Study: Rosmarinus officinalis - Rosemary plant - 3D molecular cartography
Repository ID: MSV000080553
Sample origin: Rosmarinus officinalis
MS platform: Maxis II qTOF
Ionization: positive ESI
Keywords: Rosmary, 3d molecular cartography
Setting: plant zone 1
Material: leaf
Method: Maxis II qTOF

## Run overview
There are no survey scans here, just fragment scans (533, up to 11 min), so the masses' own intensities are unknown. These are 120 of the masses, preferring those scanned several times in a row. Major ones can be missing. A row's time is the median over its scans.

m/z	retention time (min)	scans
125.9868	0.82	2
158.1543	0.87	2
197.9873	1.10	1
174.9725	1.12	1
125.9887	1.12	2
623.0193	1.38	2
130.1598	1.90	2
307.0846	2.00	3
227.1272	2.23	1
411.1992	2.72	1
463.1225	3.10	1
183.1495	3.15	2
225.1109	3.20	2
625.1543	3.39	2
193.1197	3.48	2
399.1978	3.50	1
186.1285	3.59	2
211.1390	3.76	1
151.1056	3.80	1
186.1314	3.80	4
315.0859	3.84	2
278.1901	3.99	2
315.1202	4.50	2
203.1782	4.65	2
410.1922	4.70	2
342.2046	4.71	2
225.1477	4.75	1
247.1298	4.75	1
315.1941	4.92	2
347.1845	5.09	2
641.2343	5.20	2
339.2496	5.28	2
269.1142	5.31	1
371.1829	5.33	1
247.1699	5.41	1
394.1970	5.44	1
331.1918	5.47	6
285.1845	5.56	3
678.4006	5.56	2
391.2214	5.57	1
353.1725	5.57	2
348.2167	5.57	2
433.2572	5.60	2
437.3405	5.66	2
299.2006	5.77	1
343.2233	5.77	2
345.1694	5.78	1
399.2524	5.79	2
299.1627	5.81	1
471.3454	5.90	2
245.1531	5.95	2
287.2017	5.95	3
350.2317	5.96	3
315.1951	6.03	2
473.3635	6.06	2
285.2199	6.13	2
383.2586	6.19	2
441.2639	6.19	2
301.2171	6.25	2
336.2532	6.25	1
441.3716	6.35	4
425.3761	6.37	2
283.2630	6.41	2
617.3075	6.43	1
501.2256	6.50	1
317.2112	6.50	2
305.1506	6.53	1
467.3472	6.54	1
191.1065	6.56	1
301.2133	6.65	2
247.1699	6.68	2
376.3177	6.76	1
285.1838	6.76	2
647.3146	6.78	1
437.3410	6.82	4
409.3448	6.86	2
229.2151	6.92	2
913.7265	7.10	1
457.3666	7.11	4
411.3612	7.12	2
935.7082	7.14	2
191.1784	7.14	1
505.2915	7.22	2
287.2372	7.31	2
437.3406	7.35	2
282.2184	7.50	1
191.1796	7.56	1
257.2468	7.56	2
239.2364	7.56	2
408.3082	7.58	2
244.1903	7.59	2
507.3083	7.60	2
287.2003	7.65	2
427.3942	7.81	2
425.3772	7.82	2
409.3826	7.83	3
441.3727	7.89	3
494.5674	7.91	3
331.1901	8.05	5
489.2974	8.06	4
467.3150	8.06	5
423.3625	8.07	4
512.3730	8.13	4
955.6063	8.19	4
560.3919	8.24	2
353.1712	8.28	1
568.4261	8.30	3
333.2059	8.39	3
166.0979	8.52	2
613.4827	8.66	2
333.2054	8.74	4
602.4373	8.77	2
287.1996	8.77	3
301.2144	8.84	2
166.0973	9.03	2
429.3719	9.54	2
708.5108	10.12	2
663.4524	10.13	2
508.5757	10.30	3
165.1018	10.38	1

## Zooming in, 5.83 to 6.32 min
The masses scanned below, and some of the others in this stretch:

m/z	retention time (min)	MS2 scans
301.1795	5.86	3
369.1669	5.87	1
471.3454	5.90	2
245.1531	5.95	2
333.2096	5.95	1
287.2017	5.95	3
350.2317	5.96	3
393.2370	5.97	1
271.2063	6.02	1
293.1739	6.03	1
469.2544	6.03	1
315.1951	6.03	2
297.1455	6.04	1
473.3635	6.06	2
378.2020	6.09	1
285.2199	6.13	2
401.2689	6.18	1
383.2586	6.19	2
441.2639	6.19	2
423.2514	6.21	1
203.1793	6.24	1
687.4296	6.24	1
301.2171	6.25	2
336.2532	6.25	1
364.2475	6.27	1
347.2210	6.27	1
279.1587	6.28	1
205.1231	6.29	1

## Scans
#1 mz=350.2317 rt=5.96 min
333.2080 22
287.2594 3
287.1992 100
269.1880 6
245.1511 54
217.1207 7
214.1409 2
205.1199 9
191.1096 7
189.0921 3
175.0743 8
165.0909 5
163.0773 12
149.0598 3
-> [M+NH4]+ of C20H28O4, probably Carnosic acid, CC(C)c1cc2c(c(O)c1O)C1(C(=O)O)CCCC(C)(C)C1CC2. Likely class: Prenol lipids.
Candidates for C20H28O4 [M+NH4]+, with the chance of each: Carnosic acid, CC(C)c1cc2c(c(O)c1O)C1(C(=O)O)CCCC(C)(C)C1CC2: 72% | CC(C)c1cc(O)c2c(c1O)CCC1C(C)(C)CCCC21C(=O)O: 7% | CC(C)c1cc2c(c(O)c1O)C1(OC=O)CCCC(C)(C)C1CC2: 5% | other: 16%
Fragment ions: m/z 165.0909 C10H13O2+ loss of C10H19NO2 | m/z 175.0743 C11H11O2+ loss of C9H21NO2 | m/z 217.1207 C14H17O2+ loss of C6H15NO2 | m/z 269.1880 C19H25O+ | m/z 287.1992 C19H27O2+ from *C12CCCC(C)(C)C1CCc1cc(C(C)C)c(O)c(O)c12 | m/z 333.2080 C20H29O4+ loss of NH3

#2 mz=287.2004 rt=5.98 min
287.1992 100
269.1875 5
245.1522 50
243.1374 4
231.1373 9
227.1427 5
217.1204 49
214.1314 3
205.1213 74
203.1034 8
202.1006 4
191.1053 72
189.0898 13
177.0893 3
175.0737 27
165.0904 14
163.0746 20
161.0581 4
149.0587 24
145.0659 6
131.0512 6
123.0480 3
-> The ion is C19H27O2+. Likely class: Prenol lipids.
Fragment ions: m/z 149.0587 C9H9O2+ loss of C10H18 | m/z 163.0746 C10H11O2+ loss of C9H16 | m/z 165.0904 C10H13O2+ loss of C9H14 | m/z 189.0898 C12H13O2+ loss of C7H14 | m/z 191.1053 C12H15O2+ loss of C7H12 | m/z 205.1213 C13H17O2+ loss of C6H10 | m/z 227.1427 C16H19O+ loss of C3H8O | m/z 231.1373 C15H19O2+ loss of C4H8 | m/z 243.1374 C16H19O2+ loss of C3H8 | m/z 245.1522 C16H21O2+ loss of C3H6 | m/z 287.1992 C19H27O2+ (precursor)

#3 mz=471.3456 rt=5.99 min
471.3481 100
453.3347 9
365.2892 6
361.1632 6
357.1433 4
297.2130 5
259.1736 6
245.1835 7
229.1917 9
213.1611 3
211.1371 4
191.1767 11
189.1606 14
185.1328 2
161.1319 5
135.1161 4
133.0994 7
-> The ion is C30H47O4+. This scan alone may not settle the call.

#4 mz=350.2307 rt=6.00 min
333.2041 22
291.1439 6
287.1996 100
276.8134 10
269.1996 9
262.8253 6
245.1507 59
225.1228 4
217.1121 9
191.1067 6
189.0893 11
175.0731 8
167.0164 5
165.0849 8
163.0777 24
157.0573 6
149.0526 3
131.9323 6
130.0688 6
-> [M+NH4]+ of C20H28O4; best candidate, uncertain: Carnosic acid, CC(C)c1cc2c(c(O)c1O)C1(C(=O)O)CCCC(C)(C)C1CC2. Likely class: Prenol lipids. This scan alone may not settle the call.
Candidates for C20H28O4 [M+NH4]+, with the chance of each: Carnosic acid, CC(C)c1cc2c(c(O)c1O)C1(C(=O)O)CCCC(C)(C)C1CC2: 67% | CC(C)c1cc(O)c2c(c1O)CCC1C(C)(C)CCCC21C(=O)O: 6% | CC(C)c1cc2c(c(O)c1O)C1(OC=O)CCCC(C)(C)C1CC2: 5% | other: 22%
Fragment ions: m/z 191.1067 C12H15O2+ loss of C8H17NO2 | m/z 287.1996 C19H27O2+ loss of CH5NO2 | m/z 333.2041 C20H29O4+ loss of NH3

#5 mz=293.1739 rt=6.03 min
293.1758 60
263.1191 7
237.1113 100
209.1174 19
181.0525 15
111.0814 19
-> Ion formula probably C17H25O4+.
Fragment ions: m/z 111.0814 C7H11O+ loss of C10H14O3 | m/z 209.1174 C12H17O3+ loss of C5H8O | m/z 237.1113 C13H17O4+ loss of C4H8 | m/z 293.1758 C17H25O4+ (precursor)

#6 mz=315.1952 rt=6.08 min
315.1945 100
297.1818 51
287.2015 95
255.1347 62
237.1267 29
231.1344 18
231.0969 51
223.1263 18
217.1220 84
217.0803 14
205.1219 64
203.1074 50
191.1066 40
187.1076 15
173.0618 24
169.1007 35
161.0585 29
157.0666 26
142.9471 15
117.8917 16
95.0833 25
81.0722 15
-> The ion is C20H27O3+.

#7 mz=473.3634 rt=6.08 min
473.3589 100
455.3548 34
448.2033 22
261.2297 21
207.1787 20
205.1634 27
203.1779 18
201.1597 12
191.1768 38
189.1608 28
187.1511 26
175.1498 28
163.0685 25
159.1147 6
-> The ion is C30H49O4+. Much of the strong signal is not assigned to this ion.

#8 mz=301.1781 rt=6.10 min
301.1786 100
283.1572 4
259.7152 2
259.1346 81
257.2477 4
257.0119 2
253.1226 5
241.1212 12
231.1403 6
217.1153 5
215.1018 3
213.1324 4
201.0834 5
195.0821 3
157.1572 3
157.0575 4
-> [M+H]+ of C19H24O3; best candidate, uncertain: Sageone, CC(C)c1cc2c(c(O)c1O)C1=C(CC2)C(C)(C)CCC1=O. This scan alone may not settle the call.
Candidates for C19H24O3 [M+H]+, with the chance of each: Sageone, CC(C)c1cc2c(c(O)c1O)C1=C(CC2)C(C)(C)CCC1=O: 53% | CCCC12c3c4ccc(OC)c3OC1C(=O)CCC2C(C)C4: 3% | other: 44%
Fragment ions: m/z 241.1212 C16H17O2+ loss of C3H8O | m/z 253.1226 C17H17O2+ | m/z 259.1346 C16H19O3+ loss of C3H6 | m/z 301.1786 C19H25O3+ (precursor)

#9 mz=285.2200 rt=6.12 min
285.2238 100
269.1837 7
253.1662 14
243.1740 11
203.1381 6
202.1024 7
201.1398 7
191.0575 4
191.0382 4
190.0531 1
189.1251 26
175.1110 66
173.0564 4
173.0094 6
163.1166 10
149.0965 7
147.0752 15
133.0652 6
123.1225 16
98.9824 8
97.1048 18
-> Losses from the precursor: C3H6 to 243.1740. No confident formula. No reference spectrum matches.

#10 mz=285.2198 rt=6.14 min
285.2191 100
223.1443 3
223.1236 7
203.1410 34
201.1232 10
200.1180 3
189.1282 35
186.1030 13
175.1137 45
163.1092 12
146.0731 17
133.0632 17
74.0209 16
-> Ion formula probably C20H29O+. This scan alone may not settle the call.

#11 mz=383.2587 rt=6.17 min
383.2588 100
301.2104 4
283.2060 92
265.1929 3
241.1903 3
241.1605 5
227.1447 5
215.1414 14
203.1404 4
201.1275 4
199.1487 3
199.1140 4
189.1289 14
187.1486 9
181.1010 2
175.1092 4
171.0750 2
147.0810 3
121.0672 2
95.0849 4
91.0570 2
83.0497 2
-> Ion formula probably C25H35O3+.
Fragment ions: m/z 187.1486 C14H19+ loss of C11H16O3 | m/z 201.1275 C14H17O+ loss of C11H18O2 | m/z 215.1414 C15H19O+ loss of C10H16O2 | m/z 283.2060 C20H27O+ loss of C5H8O2 | m/z 383.2588 C25H35O3+ (precursor)

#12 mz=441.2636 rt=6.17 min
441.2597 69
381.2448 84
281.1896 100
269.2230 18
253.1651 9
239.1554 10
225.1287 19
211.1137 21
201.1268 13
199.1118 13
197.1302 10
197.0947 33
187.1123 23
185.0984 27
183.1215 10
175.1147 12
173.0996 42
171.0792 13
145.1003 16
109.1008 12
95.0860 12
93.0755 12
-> The ion is C27H37O5+.
Fragment ions: m/z 95.0860 C7H11+ | m/z 109.1008 C8H13+ | m/z 145.1003 C11H13+ | m/z 171.0792 C12H11O+ | m/z 187.1123 C13H15O+ | m/z 197.0947 C14H13O+ | m/z 199.1118 C14H15O+ | m/z 201.1268 C14H17O+ | m/z 225.1287 C16H17O+ | m/z 281.1896 C20H25O+ loss of C7H12O4 | m/z 381.2448 C25H33O3+ loss of C2H4O2 | m/z 441.2597 C27H37O5+ (precursor)

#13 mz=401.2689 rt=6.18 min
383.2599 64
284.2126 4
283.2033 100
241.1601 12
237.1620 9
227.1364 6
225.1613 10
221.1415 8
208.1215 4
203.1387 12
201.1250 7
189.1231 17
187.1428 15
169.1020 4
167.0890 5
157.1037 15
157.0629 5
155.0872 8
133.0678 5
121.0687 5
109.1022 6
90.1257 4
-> Ion formula probably C25H37O4+. This scan alone may not settle the call.
Fragment ions: m/z 109.1022 C8H13+ | m/z 169.1020 C13H13+ | m/z 237.1620 C18H21+ loss of C7H16O4 | m/z 241.1601 C17H21O+ loss of C8H16O3 | m/z 283.2033 C20H27O+ loss of C5H10O3 | m/z 383.2599 C25H35O3+ loss of H2O

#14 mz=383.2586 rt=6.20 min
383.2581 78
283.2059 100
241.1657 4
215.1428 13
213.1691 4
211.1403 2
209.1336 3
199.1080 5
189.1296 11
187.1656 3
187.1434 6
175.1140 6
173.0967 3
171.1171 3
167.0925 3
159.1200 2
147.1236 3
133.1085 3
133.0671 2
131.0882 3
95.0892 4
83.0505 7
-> Ion formula probably C25H35O3+. This ion alone may not settle the call.
Fragment ions: m/z 215.1428 C15H19O+ loss of C10H16O2 | m/z 283.2059 C20H27O+ loss of C5H8O2 | m/z 383.2581 C25H35O3+ (precursor)

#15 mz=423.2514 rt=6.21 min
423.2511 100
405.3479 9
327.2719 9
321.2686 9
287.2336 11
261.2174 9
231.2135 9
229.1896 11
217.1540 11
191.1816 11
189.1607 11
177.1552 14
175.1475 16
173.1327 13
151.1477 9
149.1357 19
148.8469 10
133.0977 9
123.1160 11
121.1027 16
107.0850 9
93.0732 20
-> Small ions: 173.1327 C13H17+, 151.1477 C11H19+, 107.0850 C8H11+. No confident formula. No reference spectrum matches.

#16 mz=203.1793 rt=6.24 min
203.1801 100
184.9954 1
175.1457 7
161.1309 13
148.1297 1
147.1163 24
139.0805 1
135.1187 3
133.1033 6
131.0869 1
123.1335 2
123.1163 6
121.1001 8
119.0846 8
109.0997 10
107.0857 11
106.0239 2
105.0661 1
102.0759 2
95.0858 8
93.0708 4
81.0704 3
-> The ion is C15H23+.
Fragment ions: m/z 81.0704 C6H9+ loss of C9H14 | m/z 93.0708 C7H9+ loss of C8H14 | m/z 95.0858 C7H11+ loss of C8H12 | m/z 107.0857 C8H11+ loss of C7H12 | m/z 119.0846 C9H11+ loss of C6H12 | m/z 121.1001 C9H13+ loss of C6H10 | m/z 123.1163 C9H15+ loss of C6H8 | m/z 147.1163 C11H15+ loss of C4H8 | m/z 203.1801 C15H23+ (precursor)

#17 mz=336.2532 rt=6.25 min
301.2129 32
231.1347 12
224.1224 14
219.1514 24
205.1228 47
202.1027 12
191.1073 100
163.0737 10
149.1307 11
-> Ion formula probably C20H34NO3+. This scan alone may not settle the call.
Fragment ions: m/z 191.1073 C12H15O2+ loss of C8H19NO | m/z 205.1228 C13H17O2+ loss of C7H17NO

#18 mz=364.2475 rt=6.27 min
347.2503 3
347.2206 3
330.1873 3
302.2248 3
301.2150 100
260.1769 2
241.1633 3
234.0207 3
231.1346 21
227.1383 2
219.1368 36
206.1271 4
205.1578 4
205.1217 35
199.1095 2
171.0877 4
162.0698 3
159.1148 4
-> C21H34NO4+; most likely C21H30O4 as [M+NH4]+. No structure assigned. Likely class: Prenol lipids.
Candidates for C21H30O4 [M+NH4]+, with the chance of each: COC(=O)C12CCCC(C)(C)C1CCc1cc(C(C)C)c(O)c(O)c12: 23% | COc1c(C(C)C)cc2c(c1O)C1(C(=O)O)CCCC(C)(C)C1CC2: 16% | COc1c(O)c(C(C)C)cc2c1C1(C(=O)O)CCCC(C)(C)C1CC2: 13% | 12-Hydroxy-11-methoxy-8,11,13-abietatrien-20-oic acid, CCCc1cc2c(c(OC)c1O)C1(C(=O)O)CCCC(C)(C)C1CC2: 10% | CC(C)c1cc2c(c(O)c1O)C1(C(=O)O)CCCC(C)(C)C1(C)CC2: 8% | other: 30%
Fragment ions: m/z 205.1217 C13H17O2+ loss of C8H17NO2 | m/z 205.1578 C14H21O+ loss of C7H13NO3 | m/z 219.1368 C14H19O2+ loss of C7H15NO2 | m/z 301.2150 C20H29O2+ loss of CH5NO2

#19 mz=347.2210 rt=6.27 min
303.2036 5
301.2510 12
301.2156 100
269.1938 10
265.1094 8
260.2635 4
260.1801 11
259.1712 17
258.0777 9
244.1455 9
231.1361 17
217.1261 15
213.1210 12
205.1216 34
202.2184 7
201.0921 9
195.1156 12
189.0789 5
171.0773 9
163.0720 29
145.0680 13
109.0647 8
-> Appears at about the same time as scan 18, and the two masses fit one molecule, C21H30O4, as [M+NH4]+ there and [M+H]+ here. So this ion is probably C21H31O4+.
Candidates for C21H30O4 [M+H]+, with the chance of each: COc1c(O)c(C(C)C)cc2c1C1(C(=O)O)CCCC(C)(C)C1CC2: 22% | 12-Hydroxy-11-methoxy-8,11,13-abietatrien-20-oic acid, CCCc1cc2c(c(OC)c1O)C1(C(=O)O)CCCC(C)(C)C1CC2: 11% | COc1c(C(C)C)cc2c(c1O)C1(C(=O)O)CCCC(C)(C)C1CC2: 9% | other: 58%
Fragment ions: m/z 109.0647 C7H9O+ | m/z 201.0921 C13H13O2+ loss of C8H18O2 | m/z 205.1216 C13H17O2+ loss of C8H14O2 | m/z 231.1361 C15H19O2+ loss of C6H12O2 | m/z 301.2156 C20H29O2+ loss of CH2O2

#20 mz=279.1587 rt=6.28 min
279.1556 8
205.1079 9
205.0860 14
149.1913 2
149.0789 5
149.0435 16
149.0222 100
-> Tentatively Dibutyl phthalate, CCCCOC(=O)c1ccccc1C(=O)OCCCC or a related isomer (C16H22O4, [M+H]+). Likely class: Benzene and substituted derivatives.
Candidates for C16H22O4 [M+H]+, with the chance of each: Dibutyl phthalate, CCCCOC(=O)c1ccccc1C(=O)OCCCC: 49% | Butyl isobutyl phthalate, CCCCOC(=O)c1ccccc1C(=O)OCC(C)C: 13% | Octyl hydrogen phthalate, CCCCCCCCOC(=O)c1ccccc1C(=O)O: 6% | Diisobutyl phthalate, CC(C)COC(=O)c1ccccc1C(=O)OCC(C)C: 6% | other: 26%
Fragment ions: m/z 149.0222 C8H5O3+ loss of C8H18O | m/z 205.0860 C12H13O3+ loss of C4H10O | m/z 279.1556 C16H23O4+ (precursor)

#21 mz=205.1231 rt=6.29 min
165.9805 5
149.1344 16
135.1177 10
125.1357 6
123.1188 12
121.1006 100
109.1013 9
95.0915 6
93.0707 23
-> Ion formula probably C13H17O2+. This scan alone may not settle the call.
Fragment ions: m/z 93.0707 C7H9+ loss of C6H8O2 | m/z 109.1013 C8H13+ loss of C5H4O2 | m/z 121.1006 C9H13+ loss of C4H4O2 | m/z 135.1177 C10H15+ loss of C3H2O2

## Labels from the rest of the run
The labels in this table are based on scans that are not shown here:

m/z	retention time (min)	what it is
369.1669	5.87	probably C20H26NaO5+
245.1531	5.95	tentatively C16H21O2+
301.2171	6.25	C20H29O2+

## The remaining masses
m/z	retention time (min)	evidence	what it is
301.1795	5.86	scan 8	tentatively Sageone, C19H24O3 [M+H]+
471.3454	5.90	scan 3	probably C30H47O4+
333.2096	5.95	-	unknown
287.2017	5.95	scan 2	C19H27O2+
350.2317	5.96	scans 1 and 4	likely Carnosic acid, C20H28O4 [M+NH4]+
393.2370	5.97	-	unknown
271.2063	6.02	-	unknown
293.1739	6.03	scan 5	tentatively C17H25O4+
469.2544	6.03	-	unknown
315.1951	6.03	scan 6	probably C20H27O3+
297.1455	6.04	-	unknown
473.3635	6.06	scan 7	probably C30H49O4+ (the spectrum may be mixed)
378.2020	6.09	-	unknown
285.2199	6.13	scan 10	tentatively C20H29O+
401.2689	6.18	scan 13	tentatively C25H37O4+
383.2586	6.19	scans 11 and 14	tentatively C25H35O3+
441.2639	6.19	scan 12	C27H37O5+
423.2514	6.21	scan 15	unknown
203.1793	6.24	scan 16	C15H23+
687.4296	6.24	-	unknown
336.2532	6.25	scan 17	tentatively C20H34NO3+
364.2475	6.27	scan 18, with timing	probably [M+NH4]+ of the molecule that gives 347.2210 (C21H30O4)
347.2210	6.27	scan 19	probably C21H30O4 [M+H]+
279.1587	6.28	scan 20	tentatively Dibutyl phthalate or an isomer, C16H22O4 [M+H]+, usually a lab contaminant
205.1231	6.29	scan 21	tentatively C13H17O2+

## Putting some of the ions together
- At 6.27 min, 2 masses probably come from one molecule, C21H30O4: 347.2210 [M+H]+ and 364.2475 [M+NH4]+.